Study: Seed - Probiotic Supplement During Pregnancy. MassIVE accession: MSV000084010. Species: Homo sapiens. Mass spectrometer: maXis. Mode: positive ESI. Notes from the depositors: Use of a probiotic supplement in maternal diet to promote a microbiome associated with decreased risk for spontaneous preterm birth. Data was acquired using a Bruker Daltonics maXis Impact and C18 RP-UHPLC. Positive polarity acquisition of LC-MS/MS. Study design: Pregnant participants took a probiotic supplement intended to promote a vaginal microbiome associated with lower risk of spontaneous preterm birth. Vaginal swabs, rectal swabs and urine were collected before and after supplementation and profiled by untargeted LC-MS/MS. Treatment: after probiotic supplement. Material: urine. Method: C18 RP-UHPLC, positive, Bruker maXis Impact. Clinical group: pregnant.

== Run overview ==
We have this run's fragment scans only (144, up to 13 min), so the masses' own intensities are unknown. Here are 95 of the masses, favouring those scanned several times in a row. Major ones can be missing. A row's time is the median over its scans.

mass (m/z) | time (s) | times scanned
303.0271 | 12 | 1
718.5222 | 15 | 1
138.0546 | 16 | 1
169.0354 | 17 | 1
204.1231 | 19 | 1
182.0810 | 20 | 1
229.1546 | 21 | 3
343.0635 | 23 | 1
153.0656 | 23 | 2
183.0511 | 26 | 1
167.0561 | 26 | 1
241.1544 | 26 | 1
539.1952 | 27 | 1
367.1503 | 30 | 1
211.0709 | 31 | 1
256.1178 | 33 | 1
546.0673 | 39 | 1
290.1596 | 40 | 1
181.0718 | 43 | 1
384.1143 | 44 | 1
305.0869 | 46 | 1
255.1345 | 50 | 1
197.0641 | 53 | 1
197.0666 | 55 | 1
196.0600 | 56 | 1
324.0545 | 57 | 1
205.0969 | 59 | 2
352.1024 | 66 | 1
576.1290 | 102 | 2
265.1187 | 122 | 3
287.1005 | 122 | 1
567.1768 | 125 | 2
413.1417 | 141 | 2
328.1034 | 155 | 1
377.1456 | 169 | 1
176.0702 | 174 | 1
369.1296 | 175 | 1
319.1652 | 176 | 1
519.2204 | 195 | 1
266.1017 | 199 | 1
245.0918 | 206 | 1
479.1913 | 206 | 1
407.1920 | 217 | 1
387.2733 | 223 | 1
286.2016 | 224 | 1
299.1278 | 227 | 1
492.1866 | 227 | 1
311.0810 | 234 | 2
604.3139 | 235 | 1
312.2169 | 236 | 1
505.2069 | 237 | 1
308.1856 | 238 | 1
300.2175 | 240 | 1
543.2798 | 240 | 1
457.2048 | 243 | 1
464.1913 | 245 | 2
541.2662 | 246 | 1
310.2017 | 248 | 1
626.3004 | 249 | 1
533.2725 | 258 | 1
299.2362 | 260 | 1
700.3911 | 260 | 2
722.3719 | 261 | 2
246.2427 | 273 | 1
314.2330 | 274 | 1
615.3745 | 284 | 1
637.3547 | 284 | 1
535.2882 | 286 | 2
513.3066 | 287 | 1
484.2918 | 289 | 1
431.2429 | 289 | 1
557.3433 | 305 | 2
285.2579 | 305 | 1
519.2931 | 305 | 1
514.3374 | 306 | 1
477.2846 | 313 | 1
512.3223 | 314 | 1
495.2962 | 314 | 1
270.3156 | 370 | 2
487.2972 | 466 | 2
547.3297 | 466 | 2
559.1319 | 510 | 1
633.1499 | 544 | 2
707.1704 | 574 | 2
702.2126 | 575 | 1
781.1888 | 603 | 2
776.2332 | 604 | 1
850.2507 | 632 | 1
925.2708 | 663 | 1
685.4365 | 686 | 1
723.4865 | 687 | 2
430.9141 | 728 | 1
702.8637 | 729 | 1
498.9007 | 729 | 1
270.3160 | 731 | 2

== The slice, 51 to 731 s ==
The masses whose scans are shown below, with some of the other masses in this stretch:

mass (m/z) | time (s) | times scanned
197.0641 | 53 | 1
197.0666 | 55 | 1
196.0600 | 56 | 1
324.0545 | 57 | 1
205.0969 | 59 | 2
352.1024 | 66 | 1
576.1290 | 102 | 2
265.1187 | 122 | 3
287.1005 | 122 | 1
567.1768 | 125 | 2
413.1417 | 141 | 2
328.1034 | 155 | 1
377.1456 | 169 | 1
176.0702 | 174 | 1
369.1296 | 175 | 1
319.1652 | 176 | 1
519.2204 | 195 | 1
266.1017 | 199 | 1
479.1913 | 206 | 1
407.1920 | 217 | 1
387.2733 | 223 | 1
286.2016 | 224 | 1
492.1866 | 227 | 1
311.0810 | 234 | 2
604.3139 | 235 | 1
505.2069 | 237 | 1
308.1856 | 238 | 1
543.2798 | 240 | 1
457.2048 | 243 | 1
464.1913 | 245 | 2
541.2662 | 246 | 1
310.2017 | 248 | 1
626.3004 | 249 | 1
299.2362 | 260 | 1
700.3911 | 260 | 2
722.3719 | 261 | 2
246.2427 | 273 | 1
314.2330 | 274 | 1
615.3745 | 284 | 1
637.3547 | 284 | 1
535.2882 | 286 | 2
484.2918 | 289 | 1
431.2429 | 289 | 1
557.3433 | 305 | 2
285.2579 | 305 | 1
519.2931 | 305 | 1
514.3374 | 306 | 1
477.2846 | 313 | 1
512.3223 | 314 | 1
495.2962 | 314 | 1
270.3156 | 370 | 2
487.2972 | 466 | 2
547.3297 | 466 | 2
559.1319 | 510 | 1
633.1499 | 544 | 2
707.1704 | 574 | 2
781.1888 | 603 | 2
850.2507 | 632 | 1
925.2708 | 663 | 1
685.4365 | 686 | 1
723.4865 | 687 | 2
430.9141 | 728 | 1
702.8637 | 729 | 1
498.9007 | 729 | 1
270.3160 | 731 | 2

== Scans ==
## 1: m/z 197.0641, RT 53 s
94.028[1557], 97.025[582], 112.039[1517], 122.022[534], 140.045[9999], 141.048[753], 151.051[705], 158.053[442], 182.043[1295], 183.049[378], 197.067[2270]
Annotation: Assigned product ions: 140.045 C5H6N3O2+, 94.028 C5H4NO+. C7H9N4O3+; most likely C7H8N4O3 as [M+H]+. No structure assigned.
Ranked candidates for C7H8N4O3 [M+H]+:
- 1,7-dimethyluric acid, Cn1c(=O)[nH]c2[nH]c(=O)n(C)c2c1=O 40%
- 1,9-dimethyluric acid, Cn1c(=O)[nH]c2c([nH]c(=O)n2C)c1=O 9%
- none of these 51%

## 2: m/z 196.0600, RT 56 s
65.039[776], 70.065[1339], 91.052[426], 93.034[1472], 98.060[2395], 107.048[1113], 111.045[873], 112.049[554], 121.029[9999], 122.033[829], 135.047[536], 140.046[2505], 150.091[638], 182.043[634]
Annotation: Fragments: 182.043 C8H8NO4+, 121.029 C7H5O2+, 111.045 C6H7O2+, 98.060 C5H8NO+, 93.034 C6H5O+, 65.039 C5H5+. [M+H]+ of C9H9NO4; best candidate, uncertain: m-Hydroxyhippuric acid, O=C(O)CNC(=O)c1cccc(O)c1.
Ranked candidates for C9H9NO4 [M+H]+:
- m-Hydroxyhippuric acid, O=C(O)CNC(=O)c1cccc(O)c1 52%
- Salicyluric acid, O=C(O)CNC(=O)c1ccccc1O 6%
- 4-Hydroxyhippuric acid, O=C(O)CNC(=O)c1ccc(O)cc1 3%
- none of these 39%

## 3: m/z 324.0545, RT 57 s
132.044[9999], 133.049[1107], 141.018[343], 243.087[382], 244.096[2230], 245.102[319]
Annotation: Tentative formulas, best first: C9H19NNaO6S2+ 0.11.

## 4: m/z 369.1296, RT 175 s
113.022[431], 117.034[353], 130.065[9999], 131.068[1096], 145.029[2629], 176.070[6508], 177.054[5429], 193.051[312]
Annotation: Fragments: 177.054 C10H9O3+, 176.070 C10H10NO2+, 145.029 C9H5O2+, 130.065 C9H8N+. C16H21N2O8+; most likely C16H17NO8 as [M+NH4]+. No structure assigned.
Ranked candidates for C16H17NO8 [M+NH4]+:
- Indolylacetylglucuronide, O=C(Cc1c[nH]c2ccccc12)OC1OC(C(=O)O)C(O)C(O)C1O 13%
- O=C(O)Cc1cn(C2OC(C(=O)O)C(O)C(O)C2O)c2ccccc12 (in silico) 4%
- none of these 83%

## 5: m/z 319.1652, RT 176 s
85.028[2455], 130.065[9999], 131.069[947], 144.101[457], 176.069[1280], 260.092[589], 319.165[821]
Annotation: Peaks explained: 176.069 C10H10NO2+, 130.065 C9H8N+, 85.028 C4H5O2+. [M+H]+ of C17H22N2O4; best candidate, uncertain: C[N+](C)(C)CC(CC(=O)[O-])OC(=O)Cc1c[nH]c2ccccc12.
Ranked candidates for C17H22N2O4 [M+H]+:
- C[N+](C)(C)CC(CC(=O)[O-])OC(=O)Cc1c[nH]c2ccccc12 64%
- none of these 36%

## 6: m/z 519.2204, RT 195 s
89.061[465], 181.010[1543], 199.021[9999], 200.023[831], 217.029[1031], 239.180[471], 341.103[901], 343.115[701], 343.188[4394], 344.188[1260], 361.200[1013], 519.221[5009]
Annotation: Assigned product ions: 361.200 C21H29O5+, 343.115 C17H20NaO6+, 199.021 C6H8NaO6+, 181.010 C6H6NaO5+. C25H36NaO10+; most likely C25H36O10 as [M+Na]+. No structure assigned.

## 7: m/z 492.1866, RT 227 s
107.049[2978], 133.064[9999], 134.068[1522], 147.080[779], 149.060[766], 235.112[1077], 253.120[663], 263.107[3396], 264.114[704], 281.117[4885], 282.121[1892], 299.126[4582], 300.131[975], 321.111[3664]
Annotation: Fragment formulas: 299.126 C18H19O4+, 281.117 C18H17O3+, 133.064 C9H9O+. Tentatively Enterolactone 3''-glucuronide, O=C1OCC(Cc2cccc(OC3OC(C(=O)O)C(O)C(O)C3O)c2)C1Cc1cccc(O)c1 or a related isomer (C24H26O10, [M+NH4]+).
Ranked candidates for C24H26O10 [M+NH4]+:
- Enterolactone 3''-glucuronide, O=C1OCC(Cc2cccc(OC3OC(C(=O)O)C(O)C(O)C3O)c2)C1Cc1cccc(O)c1 26%
- Enterolactone 3'-glucuronide, O=C1OCC(Cc2cccc(O)c2)C1Cc1cccc(OC2OC(C(=O)O)C(O)C(O)C2O)c1 24%
- none of these 50%

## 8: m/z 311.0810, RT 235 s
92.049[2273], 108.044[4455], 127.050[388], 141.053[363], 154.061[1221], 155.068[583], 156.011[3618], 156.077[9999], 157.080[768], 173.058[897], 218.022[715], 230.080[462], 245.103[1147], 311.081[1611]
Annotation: Assigned product ions: 156.077 C6H10N3O2+, 108.044 C6H6NO+. [M+H]+ of C12H14N4O4S, probably Sulfadimethoxine, COc1cc(NS(=O)(=O)c2ccc(N)cc2)nc(OC)n1.
Ranked candidates for C12H14N4O4S [M+H]+:
- Sulfadimethoxine, COc1cc(NS(=O)(=O)c2ccc(N)cc2)nc(OC)n1 79%
- sulphamoprine, COc1cc(OC)nc(NS(=O)(=O)c2ccc(N)cc2)n1 9%
- Sulfadoxine, COc1ncnc(NS(=O)(=O)c2ccc(N)cc2)c1OC 5%
- none of these 7%

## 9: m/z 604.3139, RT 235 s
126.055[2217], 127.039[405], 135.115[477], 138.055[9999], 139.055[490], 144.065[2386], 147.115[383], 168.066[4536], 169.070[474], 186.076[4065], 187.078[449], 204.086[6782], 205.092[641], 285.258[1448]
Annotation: By mass alone: 168.066 C8H10NO3+, 144.065 C6H10NO3+, 138.055 C7H8NO2+, 126.055 C6H8NO2+.

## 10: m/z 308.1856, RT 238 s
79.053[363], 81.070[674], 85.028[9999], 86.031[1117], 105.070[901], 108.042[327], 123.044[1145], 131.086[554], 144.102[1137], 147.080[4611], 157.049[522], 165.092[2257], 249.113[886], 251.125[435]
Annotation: Fragment formulas: 147.080 C10H11O+, 144.102 C7H14NO2+, 123.044 C7H7O2+, 85.028 C4H5O2+. C17H26NO4+; most likely C17H25NO4 as [M+H]+. No structure assigned.
Ranked candidates for C17H25NO4 [M+H]+:
- CC(C)c1ccc(C(=O)OC(CC(=O)[O-])C[N+](C)(C)C)cc1 (in silico) 13%
- CCCc1ccc(C(=O)OC(CC(=O)[O-])C[N+](C)(C)C)cc1 (in silico) 4%
- none of these 83%

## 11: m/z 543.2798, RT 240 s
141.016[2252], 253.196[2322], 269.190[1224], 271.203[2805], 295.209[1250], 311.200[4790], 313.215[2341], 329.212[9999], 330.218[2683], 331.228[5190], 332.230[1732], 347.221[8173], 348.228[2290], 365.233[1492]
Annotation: Fragment formulas: 365.233 C21H33O5+, 347.221 C21H31O4+, 329.212 C21H29O3+, 313.215 C21H29O2+, 269.190 C19H25O+. C27H43O11+; most likely C27H42O11 as [M+H]+. No structure assigned.
Ranked candidates for C27H42O11 [M+H]+:
- Cortolone-3-glucuronide, CC12CC(OC3OC(C(=O)O)C(O)C(O)C3O)CCC1CCC1C2C(=O)CC2(C)C1CCC2(O)C(O)CO 27%
- CC12CCC(O)CC1CCC1C2C(O)CC2(C)C1CCC2(O)C(=O)COC1OC(C(=O)O)C(O)C(O)C1O 10%
- CC12CCC(OC3OC(C(=O)O)C(O)C(O)C3O)CC1CCC1C2C(=O)CC2(C)C1CCC2(O)C(O)CO 9%
- CC12CCC(O)CC1CCC1C2C(=O)CC2(C)C1CCC2(OC(=O)C(O)C(O)C(O)C(O)CO)C(=O)CO 5%
- none of these 49%

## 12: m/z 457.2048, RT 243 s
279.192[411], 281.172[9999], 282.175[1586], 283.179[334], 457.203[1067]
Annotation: Reads as metal adduct ion.

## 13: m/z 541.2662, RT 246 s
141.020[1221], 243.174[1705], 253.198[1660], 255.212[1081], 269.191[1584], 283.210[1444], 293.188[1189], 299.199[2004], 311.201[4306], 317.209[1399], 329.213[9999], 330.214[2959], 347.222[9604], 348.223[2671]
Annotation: Best ion formula, uncertain: C27H41O11+. A better scan would help confirm this.

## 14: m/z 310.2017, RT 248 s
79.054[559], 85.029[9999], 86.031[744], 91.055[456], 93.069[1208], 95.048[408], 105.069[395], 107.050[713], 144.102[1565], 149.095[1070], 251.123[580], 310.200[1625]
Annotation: Assigned product ions: 144.102 C7H14NO2+, 93.069 C7H9+, 85.029 C4H5O2+. A weak lead: CAR 10:3, C17H27NO4, [M+H]+.

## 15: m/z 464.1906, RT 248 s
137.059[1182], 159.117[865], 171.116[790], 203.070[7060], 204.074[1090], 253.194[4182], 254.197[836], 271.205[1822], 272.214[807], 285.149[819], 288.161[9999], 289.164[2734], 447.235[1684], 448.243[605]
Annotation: Assigned ions: 271.205 C19H27O+, 253.194 C19H25+, 203.070 C12H11O3+. Ion formula C23H30NO9+; adduct and structure open.

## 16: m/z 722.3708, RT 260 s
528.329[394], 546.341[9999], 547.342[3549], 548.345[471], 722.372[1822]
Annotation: C35H57NNaO13+; most likely C35H57NO13 as [M+Na]+. No structure assigned. This ion alone may not settle the call.

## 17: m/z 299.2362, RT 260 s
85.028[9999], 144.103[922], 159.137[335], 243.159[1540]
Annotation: Ion formula C21H31O+; adduct and structure open. A better scan would help confirm this. Much of the strong signal is not assigned to this ion.

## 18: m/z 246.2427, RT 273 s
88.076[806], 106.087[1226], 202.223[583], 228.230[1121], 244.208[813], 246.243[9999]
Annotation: Ion formula C14H32NO2+; adduct and structure open.

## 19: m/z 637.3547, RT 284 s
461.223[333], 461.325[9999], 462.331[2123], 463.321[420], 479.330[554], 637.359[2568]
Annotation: C32H54NaO11+; most likely C32H54O11 as [M+Na]+. No structure assigned. This ion alone may not settle the call.

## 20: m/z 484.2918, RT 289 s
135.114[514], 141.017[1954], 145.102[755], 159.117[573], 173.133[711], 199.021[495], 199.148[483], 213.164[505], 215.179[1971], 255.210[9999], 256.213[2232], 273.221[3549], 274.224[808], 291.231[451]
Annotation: Peaks explained: 273.221 C19H29O+, 255.210 C19H27+, 215.179 C16H23+. [M+NH4]+ of C25H38O8; probably Androsterone glucuronide, CC12CCC3C(CCC4CC(OC5OC(C(=O)O)C(O)C(O)C5O)CCC43C)C1CCC2=O or a near isomer.

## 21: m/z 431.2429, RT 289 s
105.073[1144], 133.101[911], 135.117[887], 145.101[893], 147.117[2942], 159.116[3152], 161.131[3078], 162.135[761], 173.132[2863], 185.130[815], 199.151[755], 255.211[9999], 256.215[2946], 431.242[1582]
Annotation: Comes out with scan 20, and the two masses fit one molecule, C25H38O8, as [M+NH4]+ there and [M+H-2H2O]+ here. Assigned ions: 255.211 C19H27+, 159.116 C12H15+, 147.117 C11H15+. [M+H-2H2O]+ of C25H38O8; probably Androsterone glucuronide, CC12CCC3C(CCC4CC(OC5OC(C(=O)O)C(O)C(O)C5O)CCC43C)C1CCC2=O or a near isomer.

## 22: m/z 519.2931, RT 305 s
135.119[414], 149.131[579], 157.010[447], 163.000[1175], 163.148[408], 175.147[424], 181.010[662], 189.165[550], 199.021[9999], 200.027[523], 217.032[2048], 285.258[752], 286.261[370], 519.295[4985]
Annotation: Fragments: 217.032 C6H10NaO7+, 199.021 C6H8NaO6+. [M+Na]+ of C27H44O8; probably Pregnanediol glucuronide, CC(O)C1CCC2C3CCC4CC(OC5OC(C(=O)O)C(O)C(O)C5O)CCC4(C)C3CCC12C or a near isomer. Class: Steroids and steroid derivatives.

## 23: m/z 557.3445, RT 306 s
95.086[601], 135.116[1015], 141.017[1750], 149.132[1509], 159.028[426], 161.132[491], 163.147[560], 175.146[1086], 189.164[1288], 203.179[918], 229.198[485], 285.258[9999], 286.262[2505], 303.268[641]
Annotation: Assigned product ions: 285.258 C21H33+, 141.017 C6H5O4+. C28H49N2O9+; most likely C28H45NO9 as [M+NH4]+. No structure assigned.
Ranked candidates for C28H45NO9 [M+NH4]+:
- CC(OC1OC(C(=O)O)C(O)C(O)C1O)C1CCC2C3CCC4CC(OC(N)=O)CCC4(C)C3CCC12C (in silico) 7%
- CC(OC(N)=O)C1CCC2C3CCC4CC(OC5OC(C(=O)O)C(O)C(O)C5O)CCC4(C)C3CCC12C (in silico) 3%
- none of these 90%

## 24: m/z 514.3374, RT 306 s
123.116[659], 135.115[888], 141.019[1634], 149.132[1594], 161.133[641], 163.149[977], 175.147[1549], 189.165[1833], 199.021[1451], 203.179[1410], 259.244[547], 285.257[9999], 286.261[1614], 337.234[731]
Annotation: Elutes with scan 22, and the two masses fit one molecule, C27H44O8, as [M+Na]+ there and [M+NH4]+ here. Tentatively Pregnanediol glucuronide, CC(O)C1CCC2C3CCC4CC(OC5OC(C(=O)O)C(O)C(O)C5O)CCC4(C)C3CCC12C or a related isomer (C27H44O8, [M+NH4]+).

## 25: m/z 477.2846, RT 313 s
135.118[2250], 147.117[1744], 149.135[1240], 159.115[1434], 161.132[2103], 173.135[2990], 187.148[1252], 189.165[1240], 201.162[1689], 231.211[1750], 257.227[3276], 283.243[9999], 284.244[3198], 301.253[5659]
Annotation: Best ion formula, uncertain: C27H41O7+. This ion alone may not settle the call.

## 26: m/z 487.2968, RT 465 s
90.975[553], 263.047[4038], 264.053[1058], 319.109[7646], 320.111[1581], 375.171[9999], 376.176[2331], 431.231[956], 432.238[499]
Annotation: Assigned ions: 375.171 C21H28O4P+, 319.109 C17H20O4P+. [M+H]+ of C29H43O4P; best candidate, uncertain: CC(C)(C)c1cc2c(c(C(C)(C)C)c1)OP(=O)(O)Oc1c(cc(C(C)(C)C)cc1C(C)(C)C)C2.
Ranked candidates for C29H43O4P [M+H]+:
- CC(C)(C)c1cc2c(c(C(C)(C)C)c1)OP(=O)(O)Oc1c(cc(C(C)(C)C)cc1C(C)(C)C)C2 58%
- none of these 42%

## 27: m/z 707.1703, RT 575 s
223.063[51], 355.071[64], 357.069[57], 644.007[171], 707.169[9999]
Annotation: Reads as siloxane background ion. A better scan would help confirm this.

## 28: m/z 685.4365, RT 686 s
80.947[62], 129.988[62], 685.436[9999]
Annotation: Ion formula C42H63NaO4P+; adduct and structure open. This ion alone may not settle the call.

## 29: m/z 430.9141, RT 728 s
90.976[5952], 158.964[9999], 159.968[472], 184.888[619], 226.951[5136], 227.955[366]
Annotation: Reads as salt cluster ion.

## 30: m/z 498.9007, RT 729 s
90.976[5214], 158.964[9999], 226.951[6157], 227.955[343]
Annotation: Reads as salt cluster ion.

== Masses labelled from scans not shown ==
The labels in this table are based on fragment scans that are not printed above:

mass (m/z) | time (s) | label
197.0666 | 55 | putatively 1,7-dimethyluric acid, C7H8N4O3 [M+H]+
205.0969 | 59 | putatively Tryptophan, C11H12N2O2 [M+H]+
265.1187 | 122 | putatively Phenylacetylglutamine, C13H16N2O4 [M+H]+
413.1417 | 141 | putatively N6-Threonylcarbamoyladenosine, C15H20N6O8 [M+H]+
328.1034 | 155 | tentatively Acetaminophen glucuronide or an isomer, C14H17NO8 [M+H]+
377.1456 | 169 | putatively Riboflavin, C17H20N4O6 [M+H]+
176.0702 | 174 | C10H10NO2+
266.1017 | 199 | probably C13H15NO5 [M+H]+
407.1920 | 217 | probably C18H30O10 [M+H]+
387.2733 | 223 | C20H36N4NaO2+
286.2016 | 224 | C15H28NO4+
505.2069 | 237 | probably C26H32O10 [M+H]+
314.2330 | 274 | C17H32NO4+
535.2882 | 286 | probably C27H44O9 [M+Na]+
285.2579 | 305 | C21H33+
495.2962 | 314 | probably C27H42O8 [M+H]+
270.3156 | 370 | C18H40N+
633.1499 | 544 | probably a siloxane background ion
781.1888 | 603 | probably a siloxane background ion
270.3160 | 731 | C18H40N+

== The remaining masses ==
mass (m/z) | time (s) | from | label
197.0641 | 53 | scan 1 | probably C7H8N4O3 [M+H]+
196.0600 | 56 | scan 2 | tentatively m-Hydroxyhippuric acid, C9H9NO4 [M+H]+
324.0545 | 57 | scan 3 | unknown
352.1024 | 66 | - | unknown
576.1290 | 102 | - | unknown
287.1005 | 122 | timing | probably [M+Na]+ of the molecule that gives 265.1187 (putatively Phenylacetylglutamine)
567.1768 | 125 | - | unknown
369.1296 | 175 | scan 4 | probably C16H17NO8 [M+NH4]+
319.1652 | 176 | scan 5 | tentatively C[N+](C)(C)CC(CC(=O)[O-])OC(=O)Cc1c[nH]c2ccccc12, C17H22N2O4 [M+H]+
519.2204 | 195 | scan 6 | probably C25H36O10 [M+Na]+
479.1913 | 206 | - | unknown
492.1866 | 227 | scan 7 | tentatively Enterolactone 3''-glucuronide or an isomer, C24H26O10 [M+NH4]+
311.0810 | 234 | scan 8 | likely Sulfadimethoxine, C12H14N4O4S [M+H]+, often an added standard
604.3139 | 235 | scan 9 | unknown
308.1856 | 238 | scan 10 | probably C17H25NO4 [M+H]+
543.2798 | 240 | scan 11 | probably C27H42O11 [M+H]+
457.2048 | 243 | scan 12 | probably a metal adduct ion
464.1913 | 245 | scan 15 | probably C23H30NO9+
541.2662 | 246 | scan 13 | tentatively C27H41O11+
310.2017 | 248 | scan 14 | tentatively CAR 10:3, C17H27NO4 [M+H]+
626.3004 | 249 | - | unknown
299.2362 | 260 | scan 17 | probably C21H31O+ (the spectrum may be mixed)
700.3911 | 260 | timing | probably [M+H]+ of the molecule that gives 722.3719 (C35H57NO13)
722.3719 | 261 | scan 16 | probably C35H57NO13 [M+Na]+
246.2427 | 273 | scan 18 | probably C14H32NO2+
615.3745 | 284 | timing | probably [M+H]+ of the molecule that gives 637.3547 (C32H54O11)
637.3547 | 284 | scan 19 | probably C32H54O11 [M+Na]+
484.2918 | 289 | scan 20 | likely Androsterone glucuronide or an isomer, C25H38O8 [M+NH4]+
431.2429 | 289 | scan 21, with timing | probably [M+H-2H2O]+ of the molecule that gives 484.2918 (likely Androsterone glucuronide or an isomer)
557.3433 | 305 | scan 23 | probably C28H45NO9 [M+NH4]+
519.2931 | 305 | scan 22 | likely Pregnanediol glucuronide or an isomer, C27H44O8 [M+Na]+
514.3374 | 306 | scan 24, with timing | probably [M+NH4]+ of the molecule that gives 519.2931 (likely Pregnanediol glucuronide or an isomer)
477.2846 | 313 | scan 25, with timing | probably [M+H-H2O]+ of the molecule that gives 495.2962 (C27H42O8)
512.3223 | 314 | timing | probably [M+NH4]+ of the molecule that gives 495.2962 (C27H42O8)
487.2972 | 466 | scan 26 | tentatively CC(C)(C)c1cc2c(c(C(C)(C)C)c1)OP(=O)(O)Oc1c(cc(C(C)(C)C)cc1C(C)(C)C)C2, C29H43O4P [M+H]+, usually a lab contaminant
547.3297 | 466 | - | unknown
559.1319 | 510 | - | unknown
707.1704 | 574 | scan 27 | probably a siloxane background ion
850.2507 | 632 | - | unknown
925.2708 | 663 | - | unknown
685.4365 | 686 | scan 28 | probably C42H63NaO4P+
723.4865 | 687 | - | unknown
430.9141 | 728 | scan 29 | probably a salt cluster ion
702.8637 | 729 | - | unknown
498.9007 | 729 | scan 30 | probably a salt cluster ion

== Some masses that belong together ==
- At 122 s, 2 masses probably come from one molecule, putatively Phenylacetylglutamine (C13H16N2O4): 265.1187 [M+H]+ and 287.1005 [M+Na]+.
- At 261 s, 2 masses probably come from one molecule, C35H57NO13: 722.3719 [M+Na]+ and 700.3911 [M+H]+.
- At 284 s, 2 masses probably come from one molecule, C32H54O11: 637.3547 [M+Na]+ and 615.3745 [M+H]+.
- At 289 s, 2 masses probably come from one molecule, likely Androsterone glucuronide or an isomer (C25H38O8): 484.2918 [M+NH4]+ and 431.2429 [M+H-2H2O]+.
- At 305 s, 2 masses probably come from one molecule, likely Pregnanediol glucuronide or an isomer (C27H44O8): 519.2931 [M+Na]+ and 514.3374 [M+NH4]+.
- At 314 s, 3 masses probably come from one molecule, C27H42O8: 495.2962 [M+H]+, 512.3223 [M+NH4]+ and 477.2846 [M+H-H2O]+.